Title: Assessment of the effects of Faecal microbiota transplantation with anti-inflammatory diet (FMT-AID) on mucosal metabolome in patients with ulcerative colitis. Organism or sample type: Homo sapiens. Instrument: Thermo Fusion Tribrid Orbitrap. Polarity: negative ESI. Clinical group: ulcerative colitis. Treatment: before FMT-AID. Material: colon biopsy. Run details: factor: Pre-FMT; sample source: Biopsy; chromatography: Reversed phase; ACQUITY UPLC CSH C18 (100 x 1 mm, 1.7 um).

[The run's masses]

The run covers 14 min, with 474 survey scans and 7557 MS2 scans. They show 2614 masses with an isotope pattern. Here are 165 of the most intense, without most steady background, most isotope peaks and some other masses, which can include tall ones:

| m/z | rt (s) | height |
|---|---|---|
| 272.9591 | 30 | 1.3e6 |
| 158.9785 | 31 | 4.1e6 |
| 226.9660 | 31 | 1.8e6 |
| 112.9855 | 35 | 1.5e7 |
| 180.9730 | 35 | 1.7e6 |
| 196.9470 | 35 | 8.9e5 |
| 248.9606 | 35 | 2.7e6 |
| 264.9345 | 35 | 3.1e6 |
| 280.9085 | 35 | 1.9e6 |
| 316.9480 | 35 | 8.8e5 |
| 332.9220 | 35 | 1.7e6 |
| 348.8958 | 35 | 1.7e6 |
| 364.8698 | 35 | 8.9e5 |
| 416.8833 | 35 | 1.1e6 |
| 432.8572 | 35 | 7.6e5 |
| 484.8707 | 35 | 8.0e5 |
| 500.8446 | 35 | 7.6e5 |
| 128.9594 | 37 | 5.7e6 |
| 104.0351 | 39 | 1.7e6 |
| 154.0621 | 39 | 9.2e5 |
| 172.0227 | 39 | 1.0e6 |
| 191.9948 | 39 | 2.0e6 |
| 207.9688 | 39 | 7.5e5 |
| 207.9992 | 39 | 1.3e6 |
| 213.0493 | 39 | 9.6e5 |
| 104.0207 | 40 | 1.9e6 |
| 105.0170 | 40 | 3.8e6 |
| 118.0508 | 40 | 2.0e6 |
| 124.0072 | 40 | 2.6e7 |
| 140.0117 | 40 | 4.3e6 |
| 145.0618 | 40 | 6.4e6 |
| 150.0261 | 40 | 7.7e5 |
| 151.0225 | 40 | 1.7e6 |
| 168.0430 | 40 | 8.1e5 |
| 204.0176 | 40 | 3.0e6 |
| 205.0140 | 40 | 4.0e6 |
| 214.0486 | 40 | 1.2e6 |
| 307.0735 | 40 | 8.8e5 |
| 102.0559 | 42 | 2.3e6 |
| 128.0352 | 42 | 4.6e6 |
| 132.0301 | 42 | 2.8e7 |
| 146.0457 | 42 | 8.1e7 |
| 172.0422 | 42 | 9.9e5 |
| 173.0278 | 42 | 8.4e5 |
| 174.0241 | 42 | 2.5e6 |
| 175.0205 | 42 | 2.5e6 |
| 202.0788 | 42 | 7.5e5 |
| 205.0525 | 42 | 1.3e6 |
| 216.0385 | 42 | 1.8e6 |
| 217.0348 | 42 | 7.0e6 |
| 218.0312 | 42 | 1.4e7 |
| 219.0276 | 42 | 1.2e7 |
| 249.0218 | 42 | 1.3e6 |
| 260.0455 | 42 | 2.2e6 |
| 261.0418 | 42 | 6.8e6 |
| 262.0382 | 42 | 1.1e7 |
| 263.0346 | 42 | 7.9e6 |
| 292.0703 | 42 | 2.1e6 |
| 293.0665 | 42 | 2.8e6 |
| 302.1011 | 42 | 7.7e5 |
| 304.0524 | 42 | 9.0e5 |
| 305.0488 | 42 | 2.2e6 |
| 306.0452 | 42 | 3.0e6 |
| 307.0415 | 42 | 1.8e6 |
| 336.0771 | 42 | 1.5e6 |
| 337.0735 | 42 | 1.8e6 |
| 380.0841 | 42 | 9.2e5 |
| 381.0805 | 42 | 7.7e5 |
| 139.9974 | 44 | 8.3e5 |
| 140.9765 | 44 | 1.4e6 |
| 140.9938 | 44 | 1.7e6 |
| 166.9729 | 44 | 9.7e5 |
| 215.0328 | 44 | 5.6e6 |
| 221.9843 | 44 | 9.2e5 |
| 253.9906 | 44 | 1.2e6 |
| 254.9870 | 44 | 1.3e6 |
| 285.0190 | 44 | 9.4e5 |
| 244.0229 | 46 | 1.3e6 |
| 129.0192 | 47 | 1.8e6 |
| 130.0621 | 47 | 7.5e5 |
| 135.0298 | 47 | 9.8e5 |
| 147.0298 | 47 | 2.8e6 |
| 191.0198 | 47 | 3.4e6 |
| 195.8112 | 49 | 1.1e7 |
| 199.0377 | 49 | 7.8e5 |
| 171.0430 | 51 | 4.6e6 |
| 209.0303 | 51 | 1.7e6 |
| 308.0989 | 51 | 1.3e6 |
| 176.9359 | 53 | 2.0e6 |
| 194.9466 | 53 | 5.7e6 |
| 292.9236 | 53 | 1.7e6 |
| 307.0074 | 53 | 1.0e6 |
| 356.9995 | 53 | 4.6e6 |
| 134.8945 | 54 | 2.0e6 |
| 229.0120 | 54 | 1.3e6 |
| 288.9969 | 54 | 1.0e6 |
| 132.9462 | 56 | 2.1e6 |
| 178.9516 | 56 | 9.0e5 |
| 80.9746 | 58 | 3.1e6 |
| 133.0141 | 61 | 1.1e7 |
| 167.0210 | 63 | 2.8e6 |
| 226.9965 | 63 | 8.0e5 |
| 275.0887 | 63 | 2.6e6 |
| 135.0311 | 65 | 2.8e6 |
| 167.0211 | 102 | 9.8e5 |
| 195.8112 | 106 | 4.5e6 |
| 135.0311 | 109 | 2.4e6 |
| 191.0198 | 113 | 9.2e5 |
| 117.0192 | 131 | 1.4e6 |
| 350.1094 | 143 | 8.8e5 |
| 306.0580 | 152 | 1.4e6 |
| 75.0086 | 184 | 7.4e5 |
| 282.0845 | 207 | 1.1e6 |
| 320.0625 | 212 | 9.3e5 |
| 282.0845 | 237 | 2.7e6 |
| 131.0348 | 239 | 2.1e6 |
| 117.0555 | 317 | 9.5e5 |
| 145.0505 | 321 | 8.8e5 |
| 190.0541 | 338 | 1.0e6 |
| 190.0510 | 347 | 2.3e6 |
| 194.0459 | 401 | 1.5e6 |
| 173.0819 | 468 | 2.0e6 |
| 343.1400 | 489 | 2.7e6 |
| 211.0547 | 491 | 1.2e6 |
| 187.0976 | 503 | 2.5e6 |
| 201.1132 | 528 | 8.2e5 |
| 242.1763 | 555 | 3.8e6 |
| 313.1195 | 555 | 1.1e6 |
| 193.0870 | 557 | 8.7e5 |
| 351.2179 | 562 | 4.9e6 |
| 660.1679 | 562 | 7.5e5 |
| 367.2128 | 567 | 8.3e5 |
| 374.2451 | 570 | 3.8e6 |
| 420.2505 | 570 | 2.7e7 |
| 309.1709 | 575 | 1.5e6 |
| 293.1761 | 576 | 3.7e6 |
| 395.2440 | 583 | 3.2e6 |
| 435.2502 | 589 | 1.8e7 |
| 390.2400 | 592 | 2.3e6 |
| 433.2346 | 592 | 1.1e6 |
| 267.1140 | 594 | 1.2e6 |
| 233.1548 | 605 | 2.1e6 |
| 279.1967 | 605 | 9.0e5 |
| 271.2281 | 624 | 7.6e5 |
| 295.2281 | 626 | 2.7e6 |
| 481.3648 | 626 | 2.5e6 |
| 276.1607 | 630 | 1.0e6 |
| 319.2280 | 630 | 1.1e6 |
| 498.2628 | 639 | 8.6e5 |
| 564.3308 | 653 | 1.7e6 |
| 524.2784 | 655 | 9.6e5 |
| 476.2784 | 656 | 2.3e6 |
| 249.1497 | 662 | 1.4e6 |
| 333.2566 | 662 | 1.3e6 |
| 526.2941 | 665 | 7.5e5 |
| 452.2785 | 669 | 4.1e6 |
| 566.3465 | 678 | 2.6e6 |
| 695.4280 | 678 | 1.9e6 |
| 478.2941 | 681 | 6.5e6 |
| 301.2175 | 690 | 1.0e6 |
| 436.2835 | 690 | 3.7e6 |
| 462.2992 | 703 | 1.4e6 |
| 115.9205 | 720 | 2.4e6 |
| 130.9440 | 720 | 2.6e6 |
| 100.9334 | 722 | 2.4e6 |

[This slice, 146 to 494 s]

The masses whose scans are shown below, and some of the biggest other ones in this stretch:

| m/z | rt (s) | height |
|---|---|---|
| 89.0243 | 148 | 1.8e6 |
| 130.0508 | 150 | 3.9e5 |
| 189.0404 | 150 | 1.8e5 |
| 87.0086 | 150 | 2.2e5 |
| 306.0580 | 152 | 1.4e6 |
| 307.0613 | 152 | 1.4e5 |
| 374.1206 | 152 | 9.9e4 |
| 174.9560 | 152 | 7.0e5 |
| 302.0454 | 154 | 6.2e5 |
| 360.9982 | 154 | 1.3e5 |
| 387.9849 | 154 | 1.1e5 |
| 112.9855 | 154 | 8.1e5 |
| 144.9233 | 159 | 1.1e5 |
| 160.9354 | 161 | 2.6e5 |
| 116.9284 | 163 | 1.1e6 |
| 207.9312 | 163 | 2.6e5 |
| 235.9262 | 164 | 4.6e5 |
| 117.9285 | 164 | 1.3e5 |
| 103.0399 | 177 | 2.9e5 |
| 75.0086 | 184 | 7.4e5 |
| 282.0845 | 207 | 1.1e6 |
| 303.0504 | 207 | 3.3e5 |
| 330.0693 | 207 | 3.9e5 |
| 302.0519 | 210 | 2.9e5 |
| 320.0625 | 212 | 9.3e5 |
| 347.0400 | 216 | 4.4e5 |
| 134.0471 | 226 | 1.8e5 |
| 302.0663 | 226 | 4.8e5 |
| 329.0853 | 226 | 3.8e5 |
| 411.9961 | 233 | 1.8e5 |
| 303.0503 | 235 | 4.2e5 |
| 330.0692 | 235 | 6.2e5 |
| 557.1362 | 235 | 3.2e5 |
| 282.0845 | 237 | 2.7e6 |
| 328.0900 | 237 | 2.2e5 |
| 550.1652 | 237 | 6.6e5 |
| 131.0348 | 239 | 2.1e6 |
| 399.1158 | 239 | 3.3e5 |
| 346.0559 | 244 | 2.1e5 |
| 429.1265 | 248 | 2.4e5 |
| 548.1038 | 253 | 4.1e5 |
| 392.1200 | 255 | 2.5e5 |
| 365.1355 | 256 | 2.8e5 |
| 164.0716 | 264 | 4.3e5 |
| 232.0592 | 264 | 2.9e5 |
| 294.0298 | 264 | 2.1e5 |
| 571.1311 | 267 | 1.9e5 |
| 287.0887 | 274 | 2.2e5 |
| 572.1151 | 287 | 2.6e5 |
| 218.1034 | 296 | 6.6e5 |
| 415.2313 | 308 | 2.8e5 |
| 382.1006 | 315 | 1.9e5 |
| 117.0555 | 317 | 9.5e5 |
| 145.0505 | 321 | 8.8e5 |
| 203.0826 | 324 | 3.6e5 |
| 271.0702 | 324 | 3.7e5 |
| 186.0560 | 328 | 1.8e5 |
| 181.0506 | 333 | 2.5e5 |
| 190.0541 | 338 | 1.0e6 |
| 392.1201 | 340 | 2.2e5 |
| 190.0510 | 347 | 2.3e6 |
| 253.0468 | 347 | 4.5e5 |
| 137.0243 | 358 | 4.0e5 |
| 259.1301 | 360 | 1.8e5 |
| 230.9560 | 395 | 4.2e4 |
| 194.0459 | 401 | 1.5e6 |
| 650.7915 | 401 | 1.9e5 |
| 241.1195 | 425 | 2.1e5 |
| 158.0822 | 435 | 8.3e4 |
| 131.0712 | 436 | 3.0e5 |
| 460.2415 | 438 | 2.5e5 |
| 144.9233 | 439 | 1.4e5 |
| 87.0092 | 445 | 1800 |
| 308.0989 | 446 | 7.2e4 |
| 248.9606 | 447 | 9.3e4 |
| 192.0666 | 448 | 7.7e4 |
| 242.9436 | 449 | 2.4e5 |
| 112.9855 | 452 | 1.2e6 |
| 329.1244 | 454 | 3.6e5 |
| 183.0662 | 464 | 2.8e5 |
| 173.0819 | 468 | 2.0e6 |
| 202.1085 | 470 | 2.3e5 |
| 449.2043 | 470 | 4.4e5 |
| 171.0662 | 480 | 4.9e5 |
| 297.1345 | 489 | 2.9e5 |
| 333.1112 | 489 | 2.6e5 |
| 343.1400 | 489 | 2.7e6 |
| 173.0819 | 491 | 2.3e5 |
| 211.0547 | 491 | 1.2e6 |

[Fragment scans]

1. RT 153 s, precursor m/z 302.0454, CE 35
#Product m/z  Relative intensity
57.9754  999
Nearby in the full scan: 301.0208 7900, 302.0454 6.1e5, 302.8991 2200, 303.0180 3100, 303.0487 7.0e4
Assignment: Best ion formula, uncertain: C10H12N3O6S-. A better scan would help confirm this. Estimated probability 0.72.
Peak formulas, by exact mass: 57.9754: CNS-

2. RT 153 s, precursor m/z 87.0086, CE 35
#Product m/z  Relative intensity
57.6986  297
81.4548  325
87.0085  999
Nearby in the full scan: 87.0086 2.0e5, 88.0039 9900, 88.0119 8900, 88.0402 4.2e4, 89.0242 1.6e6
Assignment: Best ion formula, uncertain: C3H3O3-. A better scan would help confirm this.

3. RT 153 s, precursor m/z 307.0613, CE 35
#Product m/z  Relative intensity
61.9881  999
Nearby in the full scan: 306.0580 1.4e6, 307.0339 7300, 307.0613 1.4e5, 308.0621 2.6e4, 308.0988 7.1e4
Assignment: Reads as inorganic or metal-containing ion. A better scan would help confirm this. Estimated probability 0.78.

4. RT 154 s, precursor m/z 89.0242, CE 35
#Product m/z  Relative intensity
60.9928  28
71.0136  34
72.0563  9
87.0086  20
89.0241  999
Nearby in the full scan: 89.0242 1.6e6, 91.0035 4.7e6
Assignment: C3H5O3-; most likely C3H6O3 as [M-H]-. No structure assigned. A better scan would help confirm this. Estimated probability 0.74.
Peak formulas, by exact mass: 60.9928: CHO3- loss of C2H4; 71.0136: C3H3O2- loss of H2O; 89.0241: C3H5O3- precursor
Structure candidates for C3H6O3 [M-H]-, most likely first: Dihydroxyacetone, O=C(CO)CO 0.29; Glyceraldehyde, O=CC(O)CO 0.04; other 0.67

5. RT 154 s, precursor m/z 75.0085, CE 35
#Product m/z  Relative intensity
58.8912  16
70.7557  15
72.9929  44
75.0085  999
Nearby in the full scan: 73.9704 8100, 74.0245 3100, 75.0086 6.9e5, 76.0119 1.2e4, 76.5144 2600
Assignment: The ion is C2H3O3-. A better scan would help confirm this.

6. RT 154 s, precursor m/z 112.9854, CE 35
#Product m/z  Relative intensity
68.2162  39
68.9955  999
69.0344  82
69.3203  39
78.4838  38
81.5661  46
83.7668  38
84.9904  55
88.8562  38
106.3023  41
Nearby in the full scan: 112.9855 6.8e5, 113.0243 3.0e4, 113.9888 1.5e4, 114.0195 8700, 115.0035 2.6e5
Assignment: Likely Trifluoroacetic acid, O=C(O)C(F)(F)F (C2HF3O2, [M-H]-). Estimated probability 0.81. Likely class: Carboxylic acids and derivatives.
Peak formulas, by exact mass: 68.9955: CF3- loss of CO2; 84.9904: CF3O- loss of CO
Structure candidates for C2HF3O2 [M-H]-, most likely first: Trifluoroacetic acid, O=C(O)C(F)(F)F 0.81; other 0.19

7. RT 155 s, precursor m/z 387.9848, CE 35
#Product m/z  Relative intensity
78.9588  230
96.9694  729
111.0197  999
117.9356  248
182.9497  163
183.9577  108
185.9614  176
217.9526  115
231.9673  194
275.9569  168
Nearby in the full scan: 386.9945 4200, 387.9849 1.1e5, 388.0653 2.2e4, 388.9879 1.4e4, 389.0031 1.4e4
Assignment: Reads as inorganic or metal-containing ion. Estimated probability 0.80.

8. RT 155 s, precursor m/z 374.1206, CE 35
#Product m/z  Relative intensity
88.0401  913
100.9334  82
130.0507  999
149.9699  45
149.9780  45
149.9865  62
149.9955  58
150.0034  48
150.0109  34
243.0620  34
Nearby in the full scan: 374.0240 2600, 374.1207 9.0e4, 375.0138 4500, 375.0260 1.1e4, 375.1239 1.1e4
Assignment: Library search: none. No formula scored well.

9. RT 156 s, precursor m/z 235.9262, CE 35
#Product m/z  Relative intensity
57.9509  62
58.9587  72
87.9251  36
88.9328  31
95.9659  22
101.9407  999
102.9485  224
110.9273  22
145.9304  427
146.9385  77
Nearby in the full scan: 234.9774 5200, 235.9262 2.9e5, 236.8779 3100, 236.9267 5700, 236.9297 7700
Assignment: Reads as inorganic or metal-containing ion. Estimated probability 0.80.

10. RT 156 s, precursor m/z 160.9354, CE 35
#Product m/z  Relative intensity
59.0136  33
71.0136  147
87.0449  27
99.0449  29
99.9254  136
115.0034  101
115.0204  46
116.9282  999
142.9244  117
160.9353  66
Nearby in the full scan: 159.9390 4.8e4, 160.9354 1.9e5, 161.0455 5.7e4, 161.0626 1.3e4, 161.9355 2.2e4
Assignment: Probably not a sample metabolite as such: iron adduct ion, FeCH3N3OS-. Estimated probability 0.95.

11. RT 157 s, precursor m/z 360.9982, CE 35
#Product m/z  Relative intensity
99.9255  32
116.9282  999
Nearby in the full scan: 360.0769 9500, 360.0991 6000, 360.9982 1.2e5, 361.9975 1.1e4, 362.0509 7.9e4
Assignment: Reads as inorganic or metal-containing ion. Estimated probability 0.80.

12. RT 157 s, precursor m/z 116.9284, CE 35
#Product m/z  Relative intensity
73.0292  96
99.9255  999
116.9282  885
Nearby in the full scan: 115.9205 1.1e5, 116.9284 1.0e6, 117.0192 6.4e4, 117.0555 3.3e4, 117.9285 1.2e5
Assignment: Reads as inorganic or metal-containing ion. Estimated probability 0.65.

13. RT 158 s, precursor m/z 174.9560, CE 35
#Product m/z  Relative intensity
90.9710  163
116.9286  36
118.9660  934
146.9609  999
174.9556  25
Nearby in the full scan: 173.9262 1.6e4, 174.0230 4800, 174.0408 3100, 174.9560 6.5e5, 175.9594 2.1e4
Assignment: Probably not a sample metabolite as such: calcium adduct ion, CaC3H3O6-. Estimated probability 0.89.

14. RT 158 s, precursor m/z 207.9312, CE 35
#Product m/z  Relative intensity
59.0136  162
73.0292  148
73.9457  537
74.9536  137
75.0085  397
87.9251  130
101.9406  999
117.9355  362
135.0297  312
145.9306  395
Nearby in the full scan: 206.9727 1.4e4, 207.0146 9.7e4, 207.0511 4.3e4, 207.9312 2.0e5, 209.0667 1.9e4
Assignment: Reads as inorganic or metal-containing ion. Estimated probability 0.80.

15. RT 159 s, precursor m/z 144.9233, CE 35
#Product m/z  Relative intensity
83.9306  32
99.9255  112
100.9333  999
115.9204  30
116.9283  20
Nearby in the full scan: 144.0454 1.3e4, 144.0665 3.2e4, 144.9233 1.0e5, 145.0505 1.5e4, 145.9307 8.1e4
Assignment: Reads as inorganic or metal-containing ion. Estimated probability 0.80.

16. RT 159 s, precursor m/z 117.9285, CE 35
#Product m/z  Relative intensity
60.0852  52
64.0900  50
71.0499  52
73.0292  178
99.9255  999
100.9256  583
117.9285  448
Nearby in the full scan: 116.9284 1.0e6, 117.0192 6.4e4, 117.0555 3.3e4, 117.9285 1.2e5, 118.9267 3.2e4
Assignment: Reads as inorganic or metal-containing ion. Estimated probability 0.80.

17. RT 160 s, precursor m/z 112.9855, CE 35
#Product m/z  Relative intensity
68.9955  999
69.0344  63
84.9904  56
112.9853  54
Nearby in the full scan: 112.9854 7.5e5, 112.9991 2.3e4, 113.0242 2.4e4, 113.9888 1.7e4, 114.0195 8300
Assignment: Likely Trifluoroacetic acid, O=C(O)C(F)(F)F (C2HF3O2, [M-H]-). Estimated probability 0.81. Likely class: Carboxylic acids and derivatives.
Peak formulas, by exact mass: 68.9955: CF3- loss of CO2; 84.9904: CF3O- loss of CO; 112.9853: C2F3O2- precursor
Structure candidates for C2HF3O2 [M-H]-, most likely first: Trifluoroacetic acid, O=C(O)C(F)(F)F 0.81; other 0.19

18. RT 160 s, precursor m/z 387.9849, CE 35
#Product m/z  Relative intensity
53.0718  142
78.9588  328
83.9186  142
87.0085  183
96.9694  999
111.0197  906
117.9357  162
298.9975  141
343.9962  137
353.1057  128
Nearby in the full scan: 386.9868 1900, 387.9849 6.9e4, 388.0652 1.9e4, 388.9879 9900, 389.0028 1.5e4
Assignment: Reads as inorganic or metal-containing ion. Estimated probability 0.80.

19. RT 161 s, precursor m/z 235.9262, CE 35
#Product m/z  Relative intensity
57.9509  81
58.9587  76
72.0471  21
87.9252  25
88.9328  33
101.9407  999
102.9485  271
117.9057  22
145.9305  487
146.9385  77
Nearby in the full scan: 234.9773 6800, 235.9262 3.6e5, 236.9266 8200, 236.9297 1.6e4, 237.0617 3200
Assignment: Reads as inorganic or metal-containing ion. Estimated probability 0.80.

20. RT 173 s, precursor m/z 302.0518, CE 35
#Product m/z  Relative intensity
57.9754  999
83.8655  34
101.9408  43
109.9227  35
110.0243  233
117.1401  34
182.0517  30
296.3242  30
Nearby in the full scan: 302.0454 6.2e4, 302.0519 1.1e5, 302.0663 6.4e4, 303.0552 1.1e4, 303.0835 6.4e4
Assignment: Reads as inorganic or metal-containing ion. Estimated probability 0.80. The spectrum may be mixed.

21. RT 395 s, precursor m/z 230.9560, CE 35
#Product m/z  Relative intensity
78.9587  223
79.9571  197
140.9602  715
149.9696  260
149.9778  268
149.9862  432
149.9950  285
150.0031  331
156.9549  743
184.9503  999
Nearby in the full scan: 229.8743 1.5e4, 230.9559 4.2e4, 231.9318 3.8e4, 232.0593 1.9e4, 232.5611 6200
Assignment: Reads as inorganic or metal-containing ion. Estimated probability 0.80.

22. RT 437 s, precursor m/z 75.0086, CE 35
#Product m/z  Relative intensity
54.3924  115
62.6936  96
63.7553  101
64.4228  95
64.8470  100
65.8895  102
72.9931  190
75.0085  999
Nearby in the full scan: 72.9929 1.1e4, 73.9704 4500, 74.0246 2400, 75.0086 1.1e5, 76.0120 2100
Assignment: The ion is C2H3O3-. A better scan would help confirm this.

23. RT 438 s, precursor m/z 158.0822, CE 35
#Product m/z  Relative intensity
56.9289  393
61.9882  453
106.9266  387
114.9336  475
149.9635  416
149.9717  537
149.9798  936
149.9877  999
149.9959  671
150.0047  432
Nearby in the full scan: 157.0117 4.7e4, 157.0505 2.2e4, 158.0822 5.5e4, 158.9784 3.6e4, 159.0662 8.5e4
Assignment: Best ion formula, uncertain: C7H12NO3-. A better scan would help confirm this. Some main peaks are unassigned, so the spectrum may be mixed.

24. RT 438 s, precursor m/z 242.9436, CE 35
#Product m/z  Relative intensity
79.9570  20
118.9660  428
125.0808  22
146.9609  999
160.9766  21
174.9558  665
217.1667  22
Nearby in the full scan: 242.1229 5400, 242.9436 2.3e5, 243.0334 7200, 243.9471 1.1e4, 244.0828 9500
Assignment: Reads as inorganic or metal-containing ion. A better scan would help confirm this. Estimated probability 0.78.

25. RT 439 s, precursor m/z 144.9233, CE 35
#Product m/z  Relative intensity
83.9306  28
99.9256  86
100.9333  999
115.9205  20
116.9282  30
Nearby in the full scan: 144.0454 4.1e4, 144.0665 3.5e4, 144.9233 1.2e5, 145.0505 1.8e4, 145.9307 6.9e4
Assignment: Reads as inorganic or metal-containing ion. Estimated probability 0.80.

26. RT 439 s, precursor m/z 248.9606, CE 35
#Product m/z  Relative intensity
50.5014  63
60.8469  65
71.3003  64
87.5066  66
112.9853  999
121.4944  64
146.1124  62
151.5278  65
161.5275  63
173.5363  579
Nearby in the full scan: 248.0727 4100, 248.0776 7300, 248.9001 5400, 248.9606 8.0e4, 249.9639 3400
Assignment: Reads as inorganic or metal-containing ion. A better scan would help confirm this. Estimated probability 0.78.

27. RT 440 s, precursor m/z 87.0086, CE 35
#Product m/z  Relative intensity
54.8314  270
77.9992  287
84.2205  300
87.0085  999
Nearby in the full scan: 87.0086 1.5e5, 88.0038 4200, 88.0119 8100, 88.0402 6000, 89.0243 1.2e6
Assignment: The ion is C3H3O3-. May be an in-source fragment.

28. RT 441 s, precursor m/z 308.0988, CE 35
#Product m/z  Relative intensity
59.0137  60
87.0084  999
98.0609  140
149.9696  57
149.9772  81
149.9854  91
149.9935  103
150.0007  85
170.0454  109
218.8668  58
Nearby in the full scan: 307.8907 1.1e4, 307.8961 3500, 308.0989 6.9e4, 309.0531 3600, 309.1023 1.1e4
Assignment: [M-H]- of C11H19NO9; best candidate, uncertain: N-acetylneuraminate, CC(=O)NC1C(O)CC(O)(C(=O)O)OC1C(O)C(O)CO. Estimated probability 0.65. Likely class: Organooxygen compounds.
Peak formulas, by exact mass: 59.0137: C2H3O2-; 87.0084: C3H3O3-; 98.0609: C5H8NO-; 170.0454: C7H8NO4- loss of C4H10O5
Structure candidates for C11H19NO9 [M-H]-, most likely first: N-acetylneuraminate, CC(=O)NC1C(O)CC(O)(C(=O)O)OC1C(O)C(O)CO 0.65; Aceneuramic acid, CC(=O)NC(C(O)CC(=O)C(=O)O)C(O)C(O)C(O)CO 0.06; other 0.29

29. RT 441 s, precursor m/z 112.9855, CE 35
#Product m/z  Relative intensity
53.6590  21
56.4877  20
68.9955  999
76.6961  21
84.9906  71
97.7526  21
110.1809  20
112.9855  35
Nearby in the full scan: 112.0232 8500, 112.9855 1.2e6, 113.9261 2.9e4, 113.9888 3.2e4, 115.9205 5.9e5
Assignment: Likely Trifluoroacetic acid, O=C(O)C(F)(F)F (C2HF3O2, [M-H]-). Estimated probability 0.81.
Peak formulas, by exact mass: 68.9955: CF3- loss of CO2; 84.9906: CF3O- loss of CO; 112.9855: C2F3O2- precursor
Structure candidates for C2HF3O2 [M-H]-, most likely first: Trifluoroacetic acid, O=C(O)C(F)(F)F 0.81; other 0.19

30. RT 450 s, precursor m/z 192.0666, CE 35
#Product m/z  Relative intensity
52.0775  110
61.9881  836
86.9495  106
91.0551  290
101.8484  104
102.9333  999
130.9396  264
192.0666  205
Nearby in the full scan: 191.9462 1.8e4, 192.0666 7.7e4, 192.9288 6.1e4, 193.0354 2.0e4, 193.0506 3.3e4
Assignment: The ion is C10H10NO3-. Some main peaks are unassigned, so the spectrum may be mixed.

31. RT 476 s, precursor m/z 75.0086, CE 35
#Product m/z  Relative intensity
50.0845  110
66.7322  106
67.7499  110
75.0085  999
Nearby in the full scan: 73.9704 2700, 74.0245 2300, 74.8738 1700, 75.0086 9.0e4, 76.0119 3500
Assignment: The ion is C2H3O3-. May be an in-source fragment.

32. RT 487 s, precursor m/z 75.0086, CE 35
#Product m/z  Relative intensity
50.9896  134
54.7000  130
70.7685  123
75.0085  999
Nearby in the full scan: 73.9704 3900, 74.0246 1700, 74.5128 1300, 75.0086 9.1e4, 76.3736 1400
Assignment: The ion is C2H3O3-. May be an in-source fragment.

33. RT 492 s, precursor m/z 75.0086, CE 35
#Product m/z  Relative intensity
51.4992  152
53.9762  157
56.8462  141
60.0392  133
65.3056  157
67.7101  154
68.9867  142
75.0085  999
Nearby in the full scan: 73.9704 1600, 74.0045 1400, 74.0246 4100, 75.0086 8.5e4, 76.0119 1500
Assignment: The ion is C2H3O3-. May be an in-source fragment. Some main peaks are unassigned, so the spectrum may be mixed.

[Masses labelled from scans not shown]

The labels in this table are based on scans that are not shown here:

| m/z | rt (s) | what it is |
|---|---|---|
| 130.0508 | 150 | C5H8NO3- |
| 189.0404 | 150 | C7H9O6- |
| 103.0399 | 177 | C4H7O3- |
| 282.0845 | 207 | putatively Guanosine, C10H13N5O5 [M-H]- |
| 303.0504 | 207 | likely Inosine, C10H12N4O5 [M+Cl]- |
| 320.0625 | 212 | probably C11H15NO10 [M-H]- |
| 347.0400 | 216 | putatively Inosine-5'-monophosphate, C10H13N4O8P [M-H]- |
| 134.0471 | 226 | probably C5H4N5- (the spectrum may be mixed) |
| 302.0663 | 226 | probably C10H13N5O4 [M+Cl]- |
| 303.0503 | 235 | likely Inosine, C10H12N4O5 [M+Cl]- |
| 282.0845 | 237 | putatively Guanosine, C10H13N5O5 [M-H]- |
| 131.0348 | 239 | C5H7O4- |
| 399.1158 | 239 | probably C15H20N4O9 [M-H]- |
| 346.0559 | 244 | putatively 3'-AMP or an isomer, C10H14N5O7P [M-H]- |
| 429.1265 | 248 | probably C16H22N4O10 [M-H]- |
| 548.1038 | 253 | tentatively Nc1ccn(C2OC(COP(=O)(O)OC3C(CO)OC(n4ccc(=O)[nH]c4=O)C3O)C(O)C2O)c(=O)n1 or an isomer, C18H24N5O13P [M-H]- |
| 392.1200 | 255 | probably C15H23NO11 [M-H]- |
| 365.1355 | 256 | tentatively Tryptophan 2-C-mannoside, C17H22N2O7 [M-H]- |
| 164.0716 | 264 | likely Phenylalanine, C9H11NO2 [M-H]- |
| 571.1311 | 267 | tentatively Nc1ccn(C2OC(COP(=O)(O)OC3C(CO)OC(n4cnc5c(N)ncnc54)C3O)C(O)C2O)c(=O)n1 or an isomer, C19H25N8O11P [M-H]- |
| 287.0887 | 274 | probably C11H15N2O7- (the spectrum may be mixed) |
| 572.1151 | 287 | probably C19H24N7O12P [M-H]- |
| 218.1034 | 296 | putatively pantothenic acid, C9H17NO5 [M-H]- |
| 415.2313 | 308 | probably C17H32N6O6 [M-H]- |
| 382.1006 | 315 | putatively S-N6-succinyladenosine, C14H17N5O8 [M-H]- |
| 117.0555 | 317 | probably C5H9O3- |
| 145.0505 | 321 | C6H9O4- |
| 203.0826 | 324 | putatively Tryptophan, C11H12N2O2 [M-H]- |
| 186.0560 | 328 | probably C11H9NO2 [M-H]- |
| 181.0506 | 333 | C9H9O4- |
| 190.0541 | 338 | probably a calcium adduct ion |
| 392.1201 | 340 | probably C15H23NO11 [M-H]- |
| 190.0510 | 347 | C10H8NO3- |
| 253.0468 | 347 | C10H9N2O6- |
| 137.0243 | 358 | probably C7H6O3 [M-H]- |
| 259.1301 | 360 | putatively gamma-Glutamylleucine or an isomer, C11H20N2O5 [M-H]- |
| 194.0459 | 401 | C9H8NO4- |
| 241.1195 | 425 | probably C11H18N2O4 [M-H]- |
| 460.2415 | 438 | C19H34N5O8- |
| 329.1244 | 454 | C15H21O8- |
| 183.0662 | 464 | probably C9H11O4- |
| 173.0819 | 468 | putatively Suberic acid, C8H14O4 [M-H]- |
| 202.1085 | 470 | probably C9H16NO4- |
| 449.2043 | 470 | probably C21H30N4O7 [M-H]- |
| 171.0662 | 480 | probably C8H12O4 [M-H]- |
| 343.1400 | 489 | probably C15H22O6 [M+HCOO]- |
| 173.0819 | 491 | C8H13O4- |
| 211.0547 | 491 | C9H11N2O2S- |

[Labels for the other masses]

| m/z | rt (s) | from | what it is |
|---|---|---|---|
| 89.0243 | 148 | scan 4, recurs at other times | probably C3H6O3 [M-H]- (perhaps background, or a peak's tail) |
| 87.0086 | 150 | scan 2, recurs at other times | tentatively C3H3O3- (perhaps background, or a peak's tail) |
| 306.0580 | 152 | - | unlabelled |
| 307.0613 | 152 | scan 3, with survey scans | probably an isotope peak of 306.0580 |
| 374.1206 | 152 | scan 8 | unlabelled |
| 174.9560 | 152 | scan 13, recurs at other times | probably a calcium adduct ion (perhaps background, or a peak's tail) |
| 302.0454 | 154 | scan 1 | tentatively C10H12N3O6S- |
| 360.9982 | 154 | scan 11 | probably an inorganic or metal-containing ion |
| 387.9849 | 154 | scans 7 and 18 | probably an inorganic or metal-containing ion |
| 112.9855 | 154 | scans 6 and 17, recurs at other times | likely Trifluoroacetic acid, C2HF3O2 [M-H]-, usually a lab contaminant (perhaps background, or a peak's tail) |
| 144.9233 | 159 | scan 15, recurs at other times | probably an inorganic or metal-containing ion (perhaps background, or a peak's tail) |
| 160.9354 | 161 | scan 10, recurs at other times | probably an iron adduct ion (perhaps background, or a peak's tail) |
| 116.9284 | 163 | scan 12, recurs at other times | probably an inorganic or metal-containing ion (perhaps background, or a peak's tail) |
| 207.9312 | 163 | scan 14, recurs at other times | probably an inorganic or metal-containing ion (perhaps background, or a peak's tail) |
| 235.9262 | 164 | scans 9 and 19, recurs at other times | probably an inorganic or metal-containing ion (perhaps background, or a peak's tail) |
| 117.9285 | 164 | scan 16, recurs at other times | probably an inorganic or metal-containing ion (perhaps background, or a peak's tail) |
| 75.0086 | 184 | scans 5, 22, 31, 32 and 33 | probably C2H3O3- |
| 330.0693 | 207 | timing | probably [M+NO3]- of the molecule that gives 303.0504 (likely Inosine) |
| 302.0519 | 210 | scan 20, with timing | probably [M-H-H2O]- of the molecule that gives 320.0625 (C11H15NO10) |
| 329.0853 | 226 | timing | probably [M+NO3]- of the molecule that gives 302.0663 (C10H13N5O4) |
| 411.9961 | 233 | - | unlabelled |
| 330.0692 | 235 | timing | probably [M+NO3]- of the molecule that gives 303.0503 (likely Inosine) |
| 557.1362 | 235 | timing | probably [2M+Na-2H]- of the molecule that gives 303.0503 (likely Inosine) |
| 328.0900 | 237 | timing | probably [M+HCOO]- of the molecule that gives 282.0845 (putatively Guanosine) |
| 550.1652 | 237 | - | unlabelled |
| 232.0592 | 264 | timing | probably [M-H+HCOONa]- of the molecule that gives 164.0716 (likely Phenylalanine) |
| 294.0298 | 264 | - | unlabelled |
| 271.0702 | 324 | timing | probably [M-H+HCOONa]- of the molecule that gives 203.0826 (putatively Tryptophan) |
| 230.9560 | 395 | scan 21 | probably an inorganic or metal-containing ion |
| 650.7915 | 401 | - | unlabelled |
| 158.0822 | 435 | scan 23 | tentatively C7H12NO3- (the spectrum may be mixed) |
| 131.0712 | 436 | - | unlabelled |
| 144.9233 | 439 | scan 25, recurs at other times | probably an inorganic or metal-containing ion (perhaps background, or a peak's tail) |
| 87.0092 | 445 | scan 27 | probably C3H3O3- |
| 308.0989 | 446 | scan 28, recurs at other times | tentatively N-acetylneuraminate, C11H19NO9 [M-H]- (perhaps background, or a peak's tail) |
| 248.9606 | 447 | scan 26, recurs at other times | probably an inorganic or metal-containing ion (perhaps background, or a peak's tail) |
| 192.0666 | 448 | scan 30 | probably C10H10NO3- (the spectrum may be mixed) |
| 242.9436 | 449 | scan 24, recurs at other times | probably an inorganic or metal-containing ion (perhaps background, or a peak's tail) |
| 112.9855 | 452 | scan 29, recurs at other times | likely Trifluoroacetic acid, C2HF3O2 [M-H]-, usually a lab contaminant (perhaps background, or a peak's tail) |
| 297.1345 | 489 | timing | probably [M-H]- of the molecule that gives 343.1400 (C15H22O6) |
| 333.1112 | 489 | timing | probably [M+Cl]- of the molecule that gives 343.1400 (C15H22O6) |

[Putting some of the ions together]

- At 207 s, 2 masses probably come from one molecule, likely Inosine (C10H12N4O5): 303.0504 [M+Cl]- and 330.0693 [M+NO3]-.
- At 212 s, 2 masses probably come from one molecule, C11H15NO10: 320.0625 [M-H]- and 302.0519 [M-H-H2O]-.
- At 226 s, 2 masses probably come from one molecule, C10H13N5O4: 302.0663 [M+Cl]- and 329.0853 [M+NO3]-.
- At 235 s, 3 masses probably come from one molecule, likely Inosine (C10H12N4O5): 303.0503 [M+Cl]-, 330.0692 [M+NO3]- and 557.1362 [2M+Na-2H]-.
- At 237 s, 2 masses probably come from one molecule, putatively Guanosine (C10H13N5O5): 282.0845 [M-H]- and 328.0900 [M+HCOO]-.
- At 264 s, 2 masses probably come from one molecule, likely Phenylalanine (C9H11NO2): 164.0716 [M-H]- and 232.0592 [M-H+HCOONa]-.
- At 324 s, 2 masses probably come from one molecule, putatively Tryptophan (C11H12N2O2): 203.0826 [M-H]- and 271.0702 [M-H+HCOONa]-.
- At 489 s, 3 masses probably come from one molecule, C15H22O6: 343.1400 [M+HCOO]-, 297.1345 [M-H]- and 333.1112 [M+Cl]-.